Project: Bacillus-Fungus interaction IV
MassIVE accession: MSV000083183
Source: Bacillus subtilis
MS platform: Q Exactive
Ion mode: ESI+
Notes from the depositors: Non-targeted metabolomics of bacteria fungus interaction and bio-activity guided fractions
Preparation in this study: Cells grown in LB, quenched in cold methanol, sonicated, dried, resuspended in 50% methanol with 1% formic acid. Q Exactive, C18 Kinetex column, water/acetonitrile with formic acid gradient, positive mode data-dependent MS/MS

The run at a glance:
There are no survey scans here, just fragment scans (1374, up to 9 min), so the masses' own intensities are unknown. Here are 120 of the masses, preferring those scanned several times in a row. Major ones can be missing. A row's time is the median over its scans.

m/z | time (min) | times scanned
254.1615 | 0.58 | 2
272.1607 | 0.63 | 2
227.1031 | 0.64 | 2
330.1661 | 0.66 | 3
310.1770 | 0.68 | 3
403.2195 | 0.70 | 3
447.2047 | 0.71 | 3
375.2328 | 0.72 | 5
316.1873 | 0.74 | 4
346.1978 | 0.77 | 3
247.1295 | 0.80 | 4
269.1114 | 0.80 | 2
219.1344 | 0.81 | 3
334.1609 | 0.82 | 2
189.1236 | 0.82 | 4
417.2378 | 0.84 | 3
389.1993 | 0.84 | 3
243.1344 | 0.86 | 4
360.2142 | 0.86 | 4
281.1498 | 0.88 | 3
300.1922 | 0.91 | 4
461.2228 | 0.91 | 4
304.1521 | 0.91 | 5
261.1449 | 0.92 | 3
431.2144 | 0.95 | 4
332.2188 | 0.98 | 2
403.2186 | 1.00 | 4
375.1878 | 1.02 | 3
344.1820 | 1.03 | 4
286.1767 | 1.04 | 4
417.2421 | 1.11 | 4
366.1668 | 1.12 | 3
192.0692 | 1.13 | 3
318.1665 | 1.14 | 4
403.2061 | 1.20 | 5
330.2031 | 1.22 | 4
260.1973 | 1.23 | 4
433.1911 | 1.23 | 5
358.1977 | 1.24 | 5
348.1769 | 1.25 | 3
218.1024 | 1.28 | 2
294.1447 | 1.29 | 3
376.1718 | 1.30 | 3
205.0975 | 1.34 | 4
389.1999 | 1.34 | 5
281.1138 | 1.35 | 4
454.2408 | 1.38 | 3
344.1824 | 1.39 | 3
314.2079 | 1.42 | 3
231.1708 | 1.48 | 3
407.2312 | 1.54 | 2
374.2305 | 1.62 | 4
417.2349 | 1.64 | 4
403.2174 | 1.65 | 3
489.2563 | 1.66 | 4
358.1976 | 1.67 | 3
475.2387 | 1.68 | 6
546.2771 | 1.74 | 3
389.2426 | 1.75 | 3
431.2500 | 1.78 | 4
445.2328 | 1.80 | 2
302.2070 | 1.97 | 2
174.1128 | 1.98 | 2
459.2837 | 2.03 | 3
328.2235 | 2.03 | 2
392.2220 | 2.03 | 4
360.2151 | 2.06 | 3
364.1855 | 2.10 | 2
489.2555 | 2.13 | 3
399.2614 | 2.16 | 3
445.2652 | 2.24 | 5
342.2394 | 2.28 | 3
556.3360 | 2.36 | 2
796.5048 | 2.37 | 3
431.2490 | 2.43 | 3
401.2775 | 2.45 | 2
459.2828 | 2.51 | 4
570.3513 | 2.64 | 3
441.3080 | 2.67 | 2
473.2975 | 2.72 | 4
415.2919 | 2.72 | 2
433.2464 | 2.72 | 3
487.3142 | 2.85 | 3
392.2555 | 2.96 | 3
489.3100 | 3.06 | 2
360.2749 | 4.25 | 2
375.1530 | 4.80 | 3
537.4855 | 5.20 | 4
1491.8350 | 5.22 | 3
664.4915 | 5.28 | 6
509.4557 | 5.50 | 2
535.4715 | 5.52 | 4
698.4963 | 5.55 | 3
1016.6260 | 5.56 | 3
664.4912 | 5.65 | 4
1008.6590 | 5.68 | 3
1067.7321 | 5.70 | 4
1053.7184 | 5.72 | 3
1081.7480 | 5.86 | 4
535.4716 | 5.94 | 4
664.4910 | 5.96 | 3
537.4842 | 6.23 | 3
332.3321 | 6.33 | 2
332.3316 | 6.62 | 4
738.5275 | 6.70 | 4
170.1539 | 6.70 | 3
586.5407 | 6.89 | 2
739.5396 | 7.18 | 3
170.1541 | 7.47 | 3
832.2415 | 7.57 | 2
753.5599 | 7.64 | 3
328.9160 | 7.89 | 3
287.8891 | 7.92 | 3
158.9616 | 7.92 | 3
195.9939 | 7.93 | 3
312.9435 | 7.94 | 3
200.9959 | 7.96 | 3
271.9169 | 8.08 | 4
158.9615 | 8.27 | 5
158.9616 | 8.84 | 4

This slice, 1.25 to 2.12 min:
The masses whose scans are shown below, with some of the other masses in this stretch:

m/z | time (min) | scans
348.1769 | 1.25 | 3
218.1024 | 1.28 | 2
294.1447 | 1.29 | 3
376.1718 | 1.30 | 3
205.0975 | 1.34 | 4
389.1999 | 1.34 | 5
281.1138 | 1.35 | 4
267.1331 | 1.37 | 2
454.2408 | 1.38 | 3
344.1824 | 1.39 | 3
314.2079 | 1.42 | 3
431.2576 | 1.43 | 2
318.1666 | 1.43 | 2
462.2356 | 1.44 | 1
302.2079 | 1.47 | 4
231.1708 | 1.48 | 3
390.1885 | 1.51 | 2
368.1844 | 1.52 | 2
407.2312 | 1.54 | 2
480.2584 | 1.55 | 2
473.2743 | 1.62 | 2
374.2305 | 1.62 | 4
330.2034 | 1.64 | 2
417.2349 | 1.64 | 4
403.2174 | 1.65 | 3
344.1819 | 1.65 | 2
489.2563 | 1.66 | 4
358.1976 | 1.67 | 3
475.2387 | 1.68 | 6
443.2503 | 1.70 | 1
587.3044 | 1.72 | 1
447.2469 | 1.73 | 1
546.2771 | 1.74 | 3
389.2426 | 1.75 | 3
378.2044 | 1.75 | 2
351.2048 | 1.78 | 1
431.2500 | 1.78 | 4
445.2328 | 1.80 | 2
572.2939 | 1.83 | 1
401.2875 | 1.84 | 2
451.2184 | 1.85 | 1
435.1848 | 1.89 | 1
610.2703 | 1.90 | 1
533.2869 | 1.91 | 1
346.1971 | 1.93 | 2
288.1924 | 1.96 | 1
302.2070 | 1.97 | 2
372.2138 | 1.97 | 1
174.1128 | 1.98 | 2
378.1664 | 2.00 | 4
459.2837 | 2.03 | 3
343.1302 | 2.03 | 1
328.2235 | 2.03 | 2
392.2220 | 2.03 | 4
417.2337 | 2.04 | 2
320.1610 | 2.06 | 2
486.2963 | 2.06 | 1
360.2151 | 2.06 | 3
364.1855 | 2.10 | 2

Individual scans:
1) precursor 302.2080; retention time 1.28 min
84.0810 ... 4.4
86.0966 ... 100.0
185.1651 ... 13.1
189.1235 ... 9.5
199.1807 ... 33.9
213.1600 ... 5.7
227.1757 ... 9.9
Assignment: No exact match. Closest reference: H-Leu-Ile-OH, CCC(C)C(NC(=O)C(N)CC(C)C)C(=O)O ([M+H]+ 245.1860), shifted by +57.0215 (+C2H3NO). So [M+H]+ of C14H27N3O4. The formula is firmer than the structure.
Annotated peaks: m/z 84.0810 C5H10N+; m/z 86.0966 C5H12N+; m/z 185.1651 C10H21N2O+; m/z 189.1235 C8H17N2O3+; m/z 199.1807 C11H23N2O+

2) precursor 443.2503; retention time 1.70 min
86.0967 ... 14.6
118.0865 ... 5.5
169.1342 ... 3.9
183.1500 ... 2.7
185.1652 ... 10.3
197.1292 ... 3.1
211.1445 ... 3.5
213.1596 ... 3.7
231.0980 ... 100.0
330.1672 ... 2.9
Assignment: C20H35N4O7+; most likely C20H34N4O7 as [M+H]+. No structure assigned.
Possible structures for C20H34N4O7 [M+H]+ (probability): CCC(C)C(N)C(=O)NC(C(=O)N1CCCC1C(=O)NC(CC(=O)O)C(=O)O)C(C)C (in silico) (0.07); CC(C)CC(N)C(=O)NC(C(=O)N1CCCC1C(=O)NC(CC(=O)O)C(=O)O)C(C)C (in silico) (0.06); none of these (0.87)
Annotated peaks: m/z 86.0967 C5H12N+; m/z 118.0865 C5H12NO2+; m/z 185.1652 C10H21N2O+; m/z 231.0980 C9H15N2O5+

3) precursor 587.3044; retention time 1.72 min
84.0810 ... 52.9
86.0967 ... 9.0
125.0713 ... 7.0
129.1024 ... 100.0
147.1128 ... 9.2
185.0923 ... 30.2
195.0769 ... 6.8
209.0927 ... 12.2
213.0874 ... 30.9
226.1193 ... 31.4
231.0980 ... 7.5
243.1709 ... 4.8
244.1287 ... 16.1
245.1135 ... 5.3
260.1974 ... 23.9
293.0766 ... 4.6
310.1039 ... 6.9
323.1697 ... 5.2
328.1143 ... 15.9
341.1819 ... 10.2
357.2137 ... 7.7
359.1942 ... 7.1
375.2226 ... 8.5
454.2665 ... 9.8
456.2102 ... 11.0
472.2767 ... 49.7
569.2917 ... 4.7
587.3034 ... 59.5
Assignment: Composition C25H43N6O10+; not identified further. Another ion of the same compound would help confirm this.
Annotated peaks: m/z 84.0810 C5H10N+; m/z 86.0967 C5H12N+; m/z 125.0713 C6H9N2O+; m/z 129.1024 C6H13N2O+; m/z 147.1128 C6H15N2O2+; m/z 185.0923 C8H13N2O3+; m/z 195.0769 C9H11N2O3+; m/z 209.0927 C10H13N2O3+; m/z 213.0874 C9H13N2O4+; m/z 226.1193 C10H16N3O3+; m/z 231.0980 C9H15N2O5+; m/z 243.1709 C12H23N2O3+; m/z 244.1287 C10H18N3O4+; m/z 245.1135 C10H17N2O5+; m/z 260.1974 C12H26N3O3+; m/z 293.0766 C13H13N2O6+; m/z 310.1039 C13H16N3O6+; m/z 323.1697 C14H27O8+; m/z 328.1143 C13H18N3O7+; m/z 456.2102 C19H30N5O8+; m/z 472.2767 C21H38N5O7+; m/z 569.2917 C25H41N6O9+ (loss of H2O); m/z 587.3034 C25H43N6O10+ precursor

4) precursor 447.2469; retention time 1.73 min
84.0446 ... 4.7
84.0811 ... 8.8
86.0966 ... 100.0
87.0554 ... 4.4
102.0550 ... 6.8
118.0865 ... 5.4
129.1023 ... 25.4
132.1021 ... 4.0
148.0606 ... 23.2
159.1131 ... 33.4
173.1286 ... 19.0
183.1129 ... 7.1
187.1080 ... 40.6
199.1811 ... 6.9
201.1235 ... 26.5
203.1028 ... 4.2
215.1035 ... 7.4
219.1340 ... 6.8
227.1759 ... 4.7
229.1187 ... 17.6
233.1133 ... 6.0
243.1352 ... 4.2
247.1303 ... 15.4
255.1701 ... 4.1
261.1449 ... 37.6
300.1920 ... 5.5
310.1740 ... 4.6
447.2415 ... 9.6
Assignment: C19H35N4O8+; most likely C19H34N4O8 as [M+H]+. No structure assigned.
Annotated peaks: m/z 84.0446 C4H6NO+; m/z 84.0811 C5H10N+; m/z 86.0966 C5H12N+; m/z 87.0554 C3H7N2O+; m/z 102.0550 C4H8NO2+; m/z 118.0865 C5H12NO2+; m/z 129.1023 C6H13N2O+; m/z 148.0606 C5H10NO4+; m/z 159.1131 C7H15N2O2+; m/z 173.1286 C8H17N2O2+; m/z 183.1129 C9H15N2O2+; m/z 187.1080 C8H15N2O3+; m/z 199.1811 C11H23N2O+; m/z 201.1235 C9H17N2O3+; m/z 203.1028 C8H15N2O4+; m/z 215.1035 C9H15N2O4+; m/z 219.1340 C9H19N2O4+; m/z 227.1759 C12H23N2O2+; m/z 229.1187 C10H17N2O4+; m/z 233.1133 C9H17N2O5+; m/z 243.1352 C11H19N2O4+; m/z 255.1701 C13H23N2O3+; m/z 261.1449 C11H21N2O5+; m/z 300.1920 C14H26N3O4+; m/z 447.2415 C19H35N4O8+ precursor

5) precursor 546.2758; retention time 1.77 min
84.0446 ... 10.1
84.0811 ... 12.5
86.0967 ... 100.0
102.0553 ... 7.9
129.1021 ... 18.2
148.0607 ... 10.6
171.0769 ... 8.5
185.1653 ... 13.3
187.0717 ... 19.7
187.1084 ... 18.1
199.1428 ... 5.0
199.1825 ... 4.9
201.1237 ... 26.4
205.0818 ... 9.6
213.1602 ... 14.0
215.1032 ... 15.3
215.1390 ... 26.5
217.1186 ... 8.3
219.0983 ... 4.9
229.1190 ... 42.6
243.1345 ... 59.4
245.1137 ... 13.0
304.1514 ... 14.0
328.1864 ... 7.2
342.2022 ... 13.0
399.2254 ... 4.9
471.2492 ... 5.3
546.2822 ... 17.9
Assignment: C23H40N5O10+; most likely C23H39N5O10 as [M+H]+. No structure assigned. Likely class: Polypeptides.
Annotated peaks: m/z 84.0446 C4H6NO+; m/z 84.0811 C5H10N+; m/z 86.0967 C5H12N+; m/z 102.0553 C4H8NO2+; m/z 129.1021 C6H13N2O+; m/z 148.0607 C5H10NO4+; m/z 171.0769 C7H11N2O3+; m/z 185.1653 C10H21N2O+; m/z 187.0717 C7H11N2O4+; m/z 187.1084 C8H15N2O3+; m/z 201.1237 C9H17N2O3+; m/z 205.0818 C7H13N2O5+; m/z 213.1602 C11H21N2O2+; m/z 215.1032 C9H15N2O4+; m/z 215.1390 C10H19N2O3+; m/z 217.1186 C9H17N2O4+; m/z 219.0983 C8H15N2O5+; m/z 229.1190 C10H17N2O4+; m/z 243.1345 C11H19N2O4+; m/z 245.1137 C10H17N2O5+; m/z 304.1514 C12H22N3O6+; m/z 328.1864 C15H26N3O5+; m/z 342.2022 C16H28N3O5+; m/z 399.2254 C18H31N4O6+; m/z 546.2822 C23H40N5O10+ precursor

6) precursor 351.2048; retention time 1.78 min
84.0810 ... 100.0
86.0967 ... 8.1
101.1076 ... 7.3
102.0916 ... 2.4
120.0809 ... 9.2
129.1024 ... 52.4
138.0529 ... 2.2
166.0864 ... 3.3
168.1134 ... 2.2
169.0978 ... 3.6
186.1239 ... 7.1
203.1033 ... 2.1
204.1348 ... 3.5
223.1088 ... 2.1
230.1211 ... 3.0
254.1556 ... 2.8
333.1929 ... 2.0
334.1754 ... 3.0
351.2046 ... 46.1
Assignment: [M+H]+ of C17H26N4O4; probably Lys-Gly-Phe, NCCCCC(N)C(=O)NCC(=O)NC(Cc1ccccc1)C(=O)O or a near isomer.
Annotated peaks: m/z 84.0810 C5H10N+; m/z 86.0967 C5H12N+; m/z 101.1076 C5H13N2+; m/z 120.0809 C8H10N+; m/z 129.1024 C6H13N2O+; m/z 186.1239 C8H16N3O2+; m/z 351.2046 C17H27N4O4+ precursor

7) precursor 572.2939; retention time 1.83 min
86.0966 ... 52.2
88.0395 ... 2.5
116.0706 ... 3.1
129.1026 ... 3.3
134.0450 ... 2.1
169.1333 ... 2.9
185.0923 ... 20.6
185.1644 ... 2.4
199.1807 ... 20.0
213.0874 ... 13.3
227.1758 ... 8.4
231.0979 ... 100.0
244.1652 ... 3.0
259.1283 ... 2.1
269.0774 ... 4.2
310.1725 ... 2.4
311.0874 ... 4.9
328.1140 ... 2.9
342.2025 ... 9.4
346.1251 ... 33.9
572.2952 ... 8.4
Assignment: C25H42N5O10+; most likely C25H41N5O10 as [M+H]+. No structure assigned.
Annotated peaks: m/z 86.0966 C5H12N+; m/z 185.0923 C8H13N2O3+; m/z 199.1807 C11H23N2O+; m/z 213.0874 C9H13N2O4+; m/z 227.1758 C12H23N2O2+; m/z 231.0979 C9H15N2O5+; m/z 269.0774 C11H13N2O6+; m/z 311.0874 C13H15N2O7+; m/z 342.2025 C16H28N3O5+; m/z 346.1251 C13H20N3O8+; m/z 572.2952 C25H42N5O10+ precursor

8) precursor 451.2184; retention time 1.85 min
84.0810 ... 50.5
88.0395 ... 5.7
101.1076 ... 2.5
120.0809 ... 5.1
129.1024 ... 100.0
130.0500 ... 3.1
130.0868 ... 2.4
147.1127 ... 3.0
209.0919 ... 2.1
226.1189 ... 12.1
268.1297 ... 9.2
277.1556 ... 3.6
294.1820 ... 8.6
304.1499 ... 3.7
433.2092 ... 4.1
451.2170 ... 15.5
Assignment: C21H31N4O7+; most likely C21H30N4O7 as [M+H]+. No structure assigned.
Possible structures for C21H30N4O7 [M+H]+ (probability): CC(=O)NC(CC(=O)O)C(=O)NC(CCCCN)C(=O)NC(Cc1ccccc1)C(=O)O (in silico) (0.22); none of these (0.78)
Annotated peaks: m/z 84.0810 C5H10N+; m/z 88.0395 C3H6NO2+; m/z 120.0809 C8H10N+; m/z 129.1024 C6H13N2O+; m/z 226.1189 C10H16N3O3+; m/z 268.1297 C12H18N3O4+; m/z 294.1820 C15H24N3O3+; m/z 433.2092 C21H29N4O6+ (loss of H2O); m/z 451.2170 C21H31N4O7+ precursor

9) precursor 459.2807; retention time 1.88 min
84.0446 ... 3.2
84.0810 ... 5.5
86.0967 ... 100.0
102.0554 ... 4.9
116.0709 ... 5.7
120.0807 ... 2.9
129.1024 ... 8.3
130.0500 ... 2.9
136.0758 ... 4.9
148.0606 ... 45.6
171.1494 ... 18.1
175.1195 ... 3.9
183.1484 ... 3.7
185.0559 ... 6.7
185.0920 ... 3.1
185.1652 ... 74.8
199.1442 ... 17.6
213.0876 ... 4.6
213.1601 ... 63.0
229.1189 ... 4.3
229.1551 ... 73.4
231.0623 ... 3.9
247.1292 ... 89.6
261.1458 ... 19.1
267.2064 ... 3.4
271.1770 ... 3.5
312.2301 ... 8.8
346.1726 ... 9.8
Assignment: C21H39N4O7+; most likely C21H38N4O7 as [M+H]+. No structure assigned.
Annotated peaks: m/z 84.0810 C5H10N+; m/z 86.0967 C5H12N+; m/z 102.0554 C4H8NO2+; m/z 116.0709 C5H10NO2+; m/z 129.1024 C6H13N2O+; m/z 136.0758 C8H10NO+; m/z 148.0606 C5H10NO4+; m/z 171.1494 C9H19N2O+; m/z 185.0559 C7H9N2O4+; m/z 185.1652 C10H21N2O+; m/z 199.1442 C10H19N2O2+; m/z 213.0876 C9H13N2O4+; m/z 213.1601 C11H21N2O2+; m/z 229.1189 C10H17N2O4+; m/z 229.1551 C11H21N2O3+; m/z 247.1292 C10H19N2O5+; m/z 261.1458 C11H21N2O5+

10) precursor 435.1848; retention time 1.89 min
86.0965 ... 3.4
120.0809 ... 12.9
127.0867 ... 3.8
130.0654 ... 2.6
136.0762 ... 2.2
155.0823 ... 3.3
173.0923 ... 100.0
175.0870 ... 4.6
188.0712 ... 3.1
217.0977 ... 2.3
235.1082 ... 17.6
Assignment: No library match. No formula scored well. Small ions: 173.0923 C7H13N2O3+, 120.0809 C8H10N+.

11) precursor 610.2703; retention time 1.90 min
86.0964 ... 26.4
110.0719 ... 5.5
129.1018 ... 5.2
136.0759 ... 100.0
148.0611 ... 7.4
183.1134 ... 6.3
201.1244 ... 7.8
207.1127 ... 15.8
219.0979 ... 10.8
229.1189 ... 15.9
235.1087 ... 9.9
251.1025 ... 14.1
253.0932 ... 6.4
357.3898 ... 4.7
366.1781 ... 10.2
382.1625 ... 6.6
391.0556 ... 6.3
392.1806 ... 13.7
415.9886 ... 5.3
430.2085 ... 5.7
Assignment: C27H40N5O11+; most likely C27H39N5O11 as [M+H]+. No structure assigned. Likely class: Polypeptides.
Possible structures for C27H39N5O11 [M+H]+ (probability): CC(C)CC(N)C(=O)NC(CC(=O)O)C(=O)NC(Cc1ccc(O)cc1)C(=O)NC(C)C(=O)NC(CCC(=O)O)C(=O)O (in silico) (0.09); CCC(C)C(N)C(=O)NC(CC(=O)O)C(=O)NC(Cc1ccc(O)cc1)C(=O)NC(C)C(=O)NC(CCC(=O)O)C(=O)O (in silico) (0.05); none of these (0.86)
Annotated peaks: m/z 86.0964 C5H12N+; m/z 110.0719 C5H8N3+; m/z 129.1018 C6H13N2O+; m/z 136.0759 C8H10NO+; m/z 183.1134 C9H15N2O2+; m/z 201.1244 C9H17N2O3+; m/z 207.1127 C11H15N2O2+; m/z 219.0979 C8H15N2O5+; m/z 229.1189 C10H17N2O4+; m/z 235.1087 C12H15N2O3+; m/z 251.1025 C12H15N2O4+; m/z 366.1781 C16H24N5O5+; m/z 392.1806 C19H26N3O6+; m/z 430.2085 C21H28N5O5+

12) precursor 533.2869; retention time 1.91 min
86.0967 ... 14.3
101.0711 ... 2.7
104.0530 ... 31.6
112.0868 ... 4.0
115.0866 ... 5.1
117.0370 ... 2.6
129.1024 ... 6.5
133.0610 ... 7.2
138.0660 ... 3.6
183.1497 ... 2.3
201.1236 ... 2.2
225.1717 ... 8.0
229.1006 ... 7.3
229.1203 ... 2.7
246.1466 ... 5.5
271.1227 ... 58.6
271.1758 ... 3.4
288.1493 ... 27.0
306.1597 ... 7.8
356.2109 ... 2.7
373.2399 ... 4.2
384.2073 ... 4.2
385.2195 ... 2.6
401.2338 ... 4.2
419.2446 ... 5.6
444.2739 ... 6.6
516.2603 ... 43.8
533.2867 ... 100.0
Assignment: C21H41N8O6S+; most likely C21H40N8O6S as [M+H]+. No structure assigned.
Annotated peaks: m/z 86.0967 C5H12N+; m/z 101.0711 C4H9N2O+; m/z 104.0530 C4H10NS+; m/z 112.0868 C5H10N3+; m/z 115.0866 C5H11N2O+; m/z 117.0370 C5H9OS+; m/z 129.1024 C6H13N2O+; m/z 133.0610 C4H9N2O3+; m/z 138.0660 C6H8N3O+; m/z 225.1717 C11H21N4O+; m/z 229.1203 C11H13N6+; m/z 246.1466 C11H16N7+; m/z 384.2073 C17H30N5O3S+; m/z 385.2195 C16H29N6O5+; m/z 401.2338 C17H33N6O3S+; m/z 419.2446 C17H35N6O4S+; m/z 444.2739 C19H38N7O3S+ (loss of C2H3NO3); m/z 516.2603 C21H38N7O6S+ (loss of NH3); m/z 533.2867 C21H41N8O6S+ precursor

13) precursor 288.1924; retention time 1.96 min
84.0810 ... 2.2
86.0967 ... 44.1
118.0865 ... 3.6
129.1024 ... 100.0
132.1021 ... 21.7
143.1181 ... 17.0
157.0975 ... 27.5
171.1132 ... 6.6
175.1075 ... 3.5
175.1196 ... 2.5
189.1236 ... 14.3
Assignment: C13H26N3O4+; most likely C13H25N3O4 as [M+H]+. No structure assigned.
Possible structures for C13H25N3O4 [M+H]+ (probability): Gly-Val-Leu, CC(C)CC(NC(=O)C(NC(=O)CN)C(C)C)C(=O)O (0.10); Gly-Leu-Val, CC(C)CC(NC(=O)CN)C(=O)NC(C(=O)O)C(C)C (0.08); Leu-Gly-Val, CC(C)CC(N)C(=O)NCC(=O)NC(C(=O)O)C(C)C (0.07); Gly-Ile-Val, CCC(C)C(NC(=O)CN)C(=O)NC(C(=O)O)C(C)C (0.06); Gly-Val-Ile, CCC(C)C(NC(=O)C(NC(=O)CN)C(C)C)C(=O)O (0.05); none of these (0.64)
Annotated peaks: m/z 86.0967 C5H12N+; m/z 129.1024 C6H13N2O+; m/z 132.1021 C6H14NO2+; m/z 143.1181 C7H15N2O+; m/z 157.0975 C7H13N2O2+; m/z 171.1132 C8H15N2O2+; m/z 189.1236 C8H17N2O3+ (loss of C5H9NO)

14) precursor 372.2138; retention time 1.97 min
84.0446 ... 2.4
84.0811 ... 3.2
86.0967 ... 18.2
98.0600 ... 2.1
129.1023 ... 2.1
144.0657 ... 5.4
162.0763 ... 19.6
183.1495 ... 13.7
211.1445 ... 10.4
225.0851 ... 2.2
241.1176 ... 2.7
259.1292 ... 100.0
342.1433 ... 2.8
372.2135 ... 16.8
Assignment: C17H30N3O6+; most likely C17H29N3O6 as [M+H]+. No structure assigned.
Annotated peaks: m/z 86.0967 C5H12N+; m/z 144.0657 C6H10NO3+; m/z 162.0763 C6H12NO4+; m/z 183.1495 C10H19N2O+; m/z 211.1445 C11H19N2O2+; m/z 259.1292 C11H19N2O5+; m/z 372.2135 C17H30N3O6+ precursor

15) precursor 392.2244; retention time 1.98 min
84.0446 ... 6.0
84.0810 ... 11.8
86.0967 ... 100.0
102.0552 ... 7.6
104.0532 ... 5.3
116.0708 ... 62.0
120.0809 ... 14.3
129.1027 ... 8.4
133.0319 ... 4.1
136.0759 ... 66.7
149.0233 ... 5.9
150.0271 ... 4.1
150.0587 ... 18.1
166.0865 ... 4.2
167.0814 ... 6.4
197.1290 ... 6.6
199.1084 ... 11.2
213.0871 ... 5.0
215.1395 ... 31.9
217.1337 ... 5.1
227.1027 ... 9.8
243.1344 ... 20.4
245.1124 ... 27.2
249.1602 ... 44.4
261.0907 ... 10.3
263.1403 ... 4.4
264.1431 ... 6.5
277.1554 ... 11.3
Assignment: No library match. No formula scored well. Small ions: 136.0759 C8H10NO+, 129.1027 C6H13N2O+, 120.0809 C8H10N+, 116.0708 C5H10NO2+, 102.0552 C4H8NO2+, 86.0967 C5H12N+, 84.0810 C5H10N+, 84.0446 C4H6NO+. Possible markers: 136.0759 (tyrosine immonium), 86.0967 (leucine or isoleucine immonium).

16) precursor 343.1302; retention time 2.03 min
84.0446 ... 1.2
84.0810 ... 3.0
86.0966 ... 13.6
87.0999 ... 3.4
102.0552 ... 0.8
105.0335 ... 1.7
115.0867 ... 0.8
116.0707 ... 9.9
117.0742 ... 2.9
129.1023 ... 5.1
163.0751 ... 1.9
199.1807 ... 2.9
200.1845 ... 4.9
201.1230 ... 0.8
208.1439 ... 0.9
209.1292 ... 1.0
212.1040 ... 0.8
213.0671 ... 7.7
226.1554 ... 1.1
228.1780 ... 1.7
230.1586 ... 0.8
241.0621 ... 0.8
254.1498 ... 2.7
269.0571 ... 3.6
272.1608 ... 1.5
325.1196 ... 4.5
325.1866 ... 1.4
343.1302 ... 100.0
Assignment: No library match. Ranked ion formulas (unconfirmed): C13H24N2NaO5S+, score 0.43. Losses from the precursor: H2O to 325.1196. Small ions: 129.1023 C6H13N2O+, 116.0707 C5H10NO2+, 115.0867 C5H11N2O+, 102.0552 C4H8NO2+, 86.0966 C5H12N+, 84.0810 C5H10N+, 84.0446 C4H6NO+. Possible markers: 86.0966 (leucine or isoleucine immonium), 84.0810 (lysine or pipecolate immonium).

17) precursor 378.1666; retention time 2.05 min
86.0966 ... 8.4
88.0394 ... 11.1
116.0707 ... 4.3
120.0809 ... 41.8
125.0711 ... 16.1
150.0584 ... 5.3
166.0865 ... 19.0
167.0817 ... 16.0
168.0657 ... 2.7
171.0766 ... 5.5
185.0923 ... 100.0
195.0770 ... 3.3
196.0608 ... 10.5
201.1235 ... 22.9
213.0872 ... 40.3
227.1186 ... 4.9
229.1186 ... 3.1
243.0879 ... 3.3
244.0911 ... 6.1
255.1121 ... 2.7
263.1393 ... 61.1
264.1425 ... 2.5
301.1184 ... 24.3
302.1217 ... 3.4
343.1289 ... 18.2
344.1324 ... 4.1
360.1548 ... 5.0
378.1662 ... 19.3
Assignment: [M+H]+ of C18H23N3O6; a weak lead is Asp-Pro-Phe, NC(CC(=O)O)C(=O)N1CCCC1C(=O)NC(Cc1ccccc1)C(=O)O or something close to it.
Annotated peaks: m/z 86.0966 C5H12N+; m/z 88.0394 C3H6NO2+; m/z 116.0707 C5H10NO2+; m/z 120.0809 C8H10N+; m/z 125.0711 C6H9N2O+; m/z 166.0865 C9H12NO2+; m/z 167.0817 C8H11N2O2+; m/z 171.0766 C7H11N2O3+; m/z 185.0923 C8H13N2O3+; m/z 196.0608 C9H10NO4+; m/z 201.1235 C9H17N2O3+; m/z 213.0872 C9H13N2O4+; m/z 227.1186 C14H15N2O+; m/z 263.1393 C14H19N2O3+; m/z 301.1184 C16H17N2O4+ (loss of C2H7NO2); m/z 343.1289 C18H19N2O5+ (loss of H2O + NH3); m/z 360.1548 C18H22N3O5+ (loss of H2O); m/z 378.1662 C18H24N3O6+ precursor

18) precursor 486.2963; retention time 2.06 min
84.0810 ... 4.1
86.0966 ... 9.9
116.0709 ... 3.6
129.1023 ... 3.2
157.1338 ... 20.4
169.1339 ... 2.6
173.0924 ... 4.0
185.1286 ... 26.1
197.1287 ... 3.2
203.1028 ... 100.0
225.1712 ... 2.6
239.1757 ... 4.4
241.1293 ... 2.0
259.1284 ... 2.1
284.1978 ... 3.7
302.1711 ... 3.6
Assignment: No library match. Ranked ion formulas (unconfirmed): C27H40N3O5+, score 0.64. Top candidate: [M+H]+ of C27H39N3O5. Under C27H40N3O5+: assigned ions: 239.1757 C13H23N2O2+, 203.1028 C8H15N2O4+, 185.1286 C9H17N2O2+, 157.1338 C8H17N2O+, 86.0966 C5H12N+, 84.0810 C5H10N+.

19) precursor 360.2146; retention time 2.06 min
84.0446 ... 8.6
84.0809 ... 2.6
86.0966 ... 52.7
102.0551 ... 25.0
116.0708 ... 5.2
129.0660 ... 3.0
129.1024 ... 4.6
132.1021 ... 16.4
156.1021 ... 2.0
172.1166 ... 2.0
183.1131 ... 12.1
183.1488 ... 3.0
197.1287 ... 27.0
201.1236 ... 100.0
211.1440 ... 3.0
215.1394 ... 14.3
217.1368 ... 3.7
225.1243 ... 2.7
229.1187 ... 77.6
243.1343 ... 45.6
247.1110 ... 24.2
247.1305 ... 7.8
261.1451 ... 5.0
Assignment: [M+H]+ of C16H29N3O6; a weak lead is Leu-Glu-Val, CC(C)CC(N)C(=O)NC(CCC(=O)O)C(=O)NC(C(=O)O)C(C)C or something close to it.
Annotated peaks: m/z 84.0446 C4H6NO+; m/z 86.0966 C5H12N+; m/z 102.0551 C4H8NO2+; m/z 116.0708 C5H10NO2+; m/z 129.1024 C6H13N2O+; m/z 132.1021 C6H14NO2+; m/z 183.1131 C9H15N2O2+; m/z 197.1287 C10H17N2O2+; m/z 201.1236 C9H17N2O3+; m/z 215.1394 C10H19N2O3+; m/z 229.1187 C10H17N2O4+; m/z 243.1343 C11H19N2O4+; m/z 261.1451 C11H21N2O5+ (loss of C5H9NO)

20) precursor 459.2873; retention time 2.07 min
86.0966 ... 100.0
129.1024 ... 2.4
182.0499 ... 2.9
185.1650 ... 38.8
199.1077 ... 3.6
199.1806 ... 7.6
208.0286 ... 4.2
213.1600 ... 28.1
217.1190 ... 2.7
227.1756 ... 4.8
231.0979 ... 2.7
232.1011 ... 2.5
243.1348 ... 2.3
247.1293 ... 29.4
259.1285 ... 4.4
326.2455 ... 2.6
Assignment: Tentative composition C26H39N2O5+.
Annotated peaks: m/z 86.0966 C5H12N+; m/z 185.1650 C10H21N2O+; m/z 199.1806 C11H23N2O+; m/z 213.1600 C11H21N2O2+; m/z 227.1756 C12H23N2O2+; m/z 247.1293 C10H19N2O5+; m/z 259.1285 C11H19N2O5+

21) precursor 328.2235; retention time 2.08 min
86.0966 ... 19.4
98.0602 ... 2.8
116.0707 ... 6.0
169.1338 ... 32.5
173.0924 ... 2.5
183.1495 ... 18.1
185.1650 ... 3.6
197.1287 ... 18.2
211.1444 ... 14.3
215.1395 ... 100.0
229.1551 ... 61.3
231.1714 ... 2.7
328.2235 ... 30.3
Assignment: C16H30N3O4+; most likely C16H29N3O4 as [M+H]+. No structure assigned.
Possible structures for C16H29N3O4 [M+H]+ (probability): Ile-Pro-Val, CCC(C)C(N)C(=O)N1CCCC1C(=O)NC(C(=O)O)C(C)C (0.28); Leu-Pro-Val, CC(C)CC(N)C(=O)N1CCCC1C(=O)NC(C(=O)O)C(C)C (0.14); Diprotin B, CC(C)CC(NC(=O)C1CCCN1C(=O)C(N)C(C)C)C(=O)O (0.08); CCC(C)C(NC(=O)C1CCCN1C(=O)C(N)C(C)C)C(=O)O (0.06); none of these (0.44)
Annotated peaks: m/z 86.0966 C5H12N+; m/z 116.0707 C5H10NO2+; m/z 169.1338 C9H17N2O+; m/z 183.1495 C10H19N2O+; m/z 197.1287 C10H17N2O2+; m/z 211.1444 C11H19N2O2+; m/z 215.1395 C10H19N2O3+; m/z 229.1551 C11H21N2O3+ (loss of C5H9NO); m/z 328.2235 C16H30N3O4+ precursor

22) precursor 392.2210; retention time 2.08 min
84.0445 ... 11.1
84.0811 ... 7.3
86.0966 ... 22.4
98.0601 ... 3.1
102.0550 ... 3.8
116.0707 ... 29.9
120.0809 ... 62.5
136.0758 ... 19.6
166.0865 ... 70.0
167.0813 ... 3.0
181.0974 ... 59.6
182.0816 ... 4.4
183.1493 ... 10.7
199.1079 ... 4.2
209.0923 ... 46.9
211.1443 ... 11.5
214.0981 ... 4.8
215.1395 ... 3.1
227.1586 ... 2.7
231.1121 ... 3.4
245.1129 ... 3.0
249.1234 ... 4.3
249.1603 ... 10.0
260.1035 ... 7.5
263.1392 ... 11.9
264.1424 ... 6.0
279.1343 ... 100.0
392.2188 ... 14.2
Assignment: [M+H]+ of C20H29N3O5; a weak lead is Ile-Pro-Tyr, CCC(C)C(N)C(=O)N1CCCC1C(=O)NC(Cc1ccc(O)cc1)C(=O)O or something close to it.
Annotated peaks: m/z 84.0445 C4H6NO+; m/z 84.0811 C5H10N+; m/z 86.0966 C5H12N+; m/z 116.0707 C5H10NO2+; m/z 120.0809 C8H10N+; m/z 136.0758 C8H10NO+; m/z 166.0865 C9H12NO2+; m/z 181.0974 C9H13N2O2+; m/z 182.0816 C9H12NO3+; m/z 183.1493 C10H19N2O+; m/z 199.1079 C9H15N2O3+; m/z 209.0923 C10H13N2O3+; m/z 211.1443 C11H19N2O2+; m/z 214.0981 C12H12N3O+; m/z 249.1234 C13H17N2O3+; m/z 249.1603 C14H21N2O2+; m/z 260.1035 C13H14N3O3+; m/z 263.1392 C14H19N2O3+; m/z 279.1343 C14H19N2O4+; m/z 392.2188 C20H30N3O5+ precursor

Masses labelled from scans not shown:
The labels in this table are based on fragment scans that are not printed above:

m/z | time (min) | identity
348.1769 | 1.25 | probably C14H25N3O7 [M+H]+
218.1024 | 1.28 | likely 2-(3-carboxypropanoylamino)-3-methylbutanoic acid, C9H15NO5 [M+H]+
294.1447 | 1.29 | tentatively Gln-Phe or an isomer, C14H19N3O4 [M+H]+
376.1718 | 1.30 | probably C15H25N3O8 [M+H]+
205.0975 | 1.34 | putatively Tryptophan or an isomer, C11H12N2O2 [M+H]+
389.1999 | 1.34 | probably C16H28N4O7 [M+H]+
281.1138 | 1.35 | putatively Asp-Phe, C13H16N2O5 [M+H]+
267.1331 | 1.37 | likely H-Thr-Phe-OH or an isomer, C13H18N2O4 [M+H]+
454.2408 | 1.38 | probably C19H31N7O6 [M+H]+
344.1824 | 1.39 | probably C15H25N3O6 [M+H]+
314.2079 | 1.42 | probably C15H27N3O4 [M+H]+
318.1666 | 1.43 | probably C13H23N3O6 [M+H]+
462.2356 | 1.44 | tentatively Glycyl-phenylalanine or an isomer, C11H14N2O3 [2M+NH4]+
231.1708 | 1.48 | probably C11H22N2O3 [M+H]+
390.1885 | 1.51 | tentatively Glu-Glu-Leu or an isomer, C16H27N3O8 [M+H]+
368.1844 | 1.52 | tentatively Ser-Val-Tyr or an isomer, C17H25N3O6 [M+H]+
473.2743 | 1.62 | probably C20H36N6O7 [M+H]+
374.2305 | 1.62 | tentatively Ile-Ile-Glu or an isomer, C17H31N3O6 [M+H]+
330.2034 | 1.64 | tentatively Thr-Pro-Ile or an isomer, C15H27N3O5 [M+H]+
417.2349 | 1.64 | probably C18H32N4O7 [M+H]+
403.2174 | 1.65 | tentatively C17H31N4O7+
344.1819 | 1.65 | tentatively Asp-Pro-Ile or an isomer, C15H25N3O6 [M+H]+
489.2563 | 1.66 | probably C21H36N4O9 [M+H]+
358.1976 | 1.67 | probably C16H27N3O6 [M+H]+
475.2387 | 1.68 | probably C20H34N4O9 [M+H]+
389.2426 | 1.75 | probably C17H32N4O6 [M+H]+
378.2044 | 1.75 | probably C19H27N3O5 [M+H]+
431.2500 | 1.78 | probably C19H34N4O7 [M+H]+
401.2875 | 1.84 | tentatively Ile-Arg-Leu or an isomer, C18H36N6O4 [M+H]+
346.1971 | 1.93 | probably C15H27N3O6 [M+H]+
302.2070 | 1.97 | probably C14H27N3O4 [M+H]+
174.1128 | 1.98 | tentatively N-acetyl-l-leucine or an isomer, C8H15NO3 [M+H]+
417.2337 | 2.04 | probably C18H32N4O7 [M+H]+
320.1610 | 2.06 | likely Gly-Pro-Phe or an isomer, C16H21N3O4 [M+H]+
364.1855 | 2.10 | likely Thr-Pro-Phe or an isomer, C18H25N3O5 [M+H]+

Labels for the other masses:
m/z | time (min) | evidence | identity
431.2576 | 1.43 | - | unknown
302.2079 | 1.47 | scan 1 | probably C14H27N3O4 [M+H]+
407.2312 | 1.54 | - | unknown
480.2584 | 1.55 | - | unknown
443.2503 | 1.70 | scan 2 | probably C20H34N4O7 [M+H]+
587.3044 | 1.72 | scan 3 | probably C25H43N6O10+
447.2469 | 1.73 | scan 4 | probably C19H34N4O8 [M+H]+
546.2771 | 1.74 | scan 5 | probably C23H39N5O10 [M+H]+
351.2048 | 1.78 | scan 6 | likely Lys-Gly-Phe or an isomer, C17H26N4O4 [M+H]+
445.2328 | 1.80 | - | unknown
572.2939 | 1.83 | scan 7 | probably C25H41N5O10 [M+H]+
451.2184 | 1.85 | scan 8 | probably C21H30N4O7 [M+H]+
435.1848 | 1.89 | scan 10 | unknown
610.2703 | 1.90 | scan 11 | probably C27H39N5O11 [M+H]+
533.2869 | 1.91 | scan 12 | probably C21H40N8O6S [M+H]+
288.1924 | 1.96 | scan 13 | probably C13H25N3O4 [M+H]+
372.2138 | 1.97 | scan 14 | probably C17H29N3O6 [M+H]+
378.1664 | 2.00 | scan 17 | tentatively Asp-Pro-Phe or an isomer, C18H23N3O6 [M+H]+
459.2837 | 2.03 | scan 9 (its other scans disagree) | probably C21H38N4O7 [M+H]+
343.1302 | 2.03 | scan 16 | unknown
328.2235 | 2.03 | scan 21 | probably C16H29N3O4 [M+H]+
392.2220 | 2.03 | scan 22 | tentatively Ile-Pro-Tyr or an isomer, C20H29N3O5 [M+H]+
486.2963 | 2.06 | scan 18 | unknown
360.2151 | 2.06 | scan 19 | tentatively Leu-Glu-Val or an isomer, C16H29N3O6 [M+H]+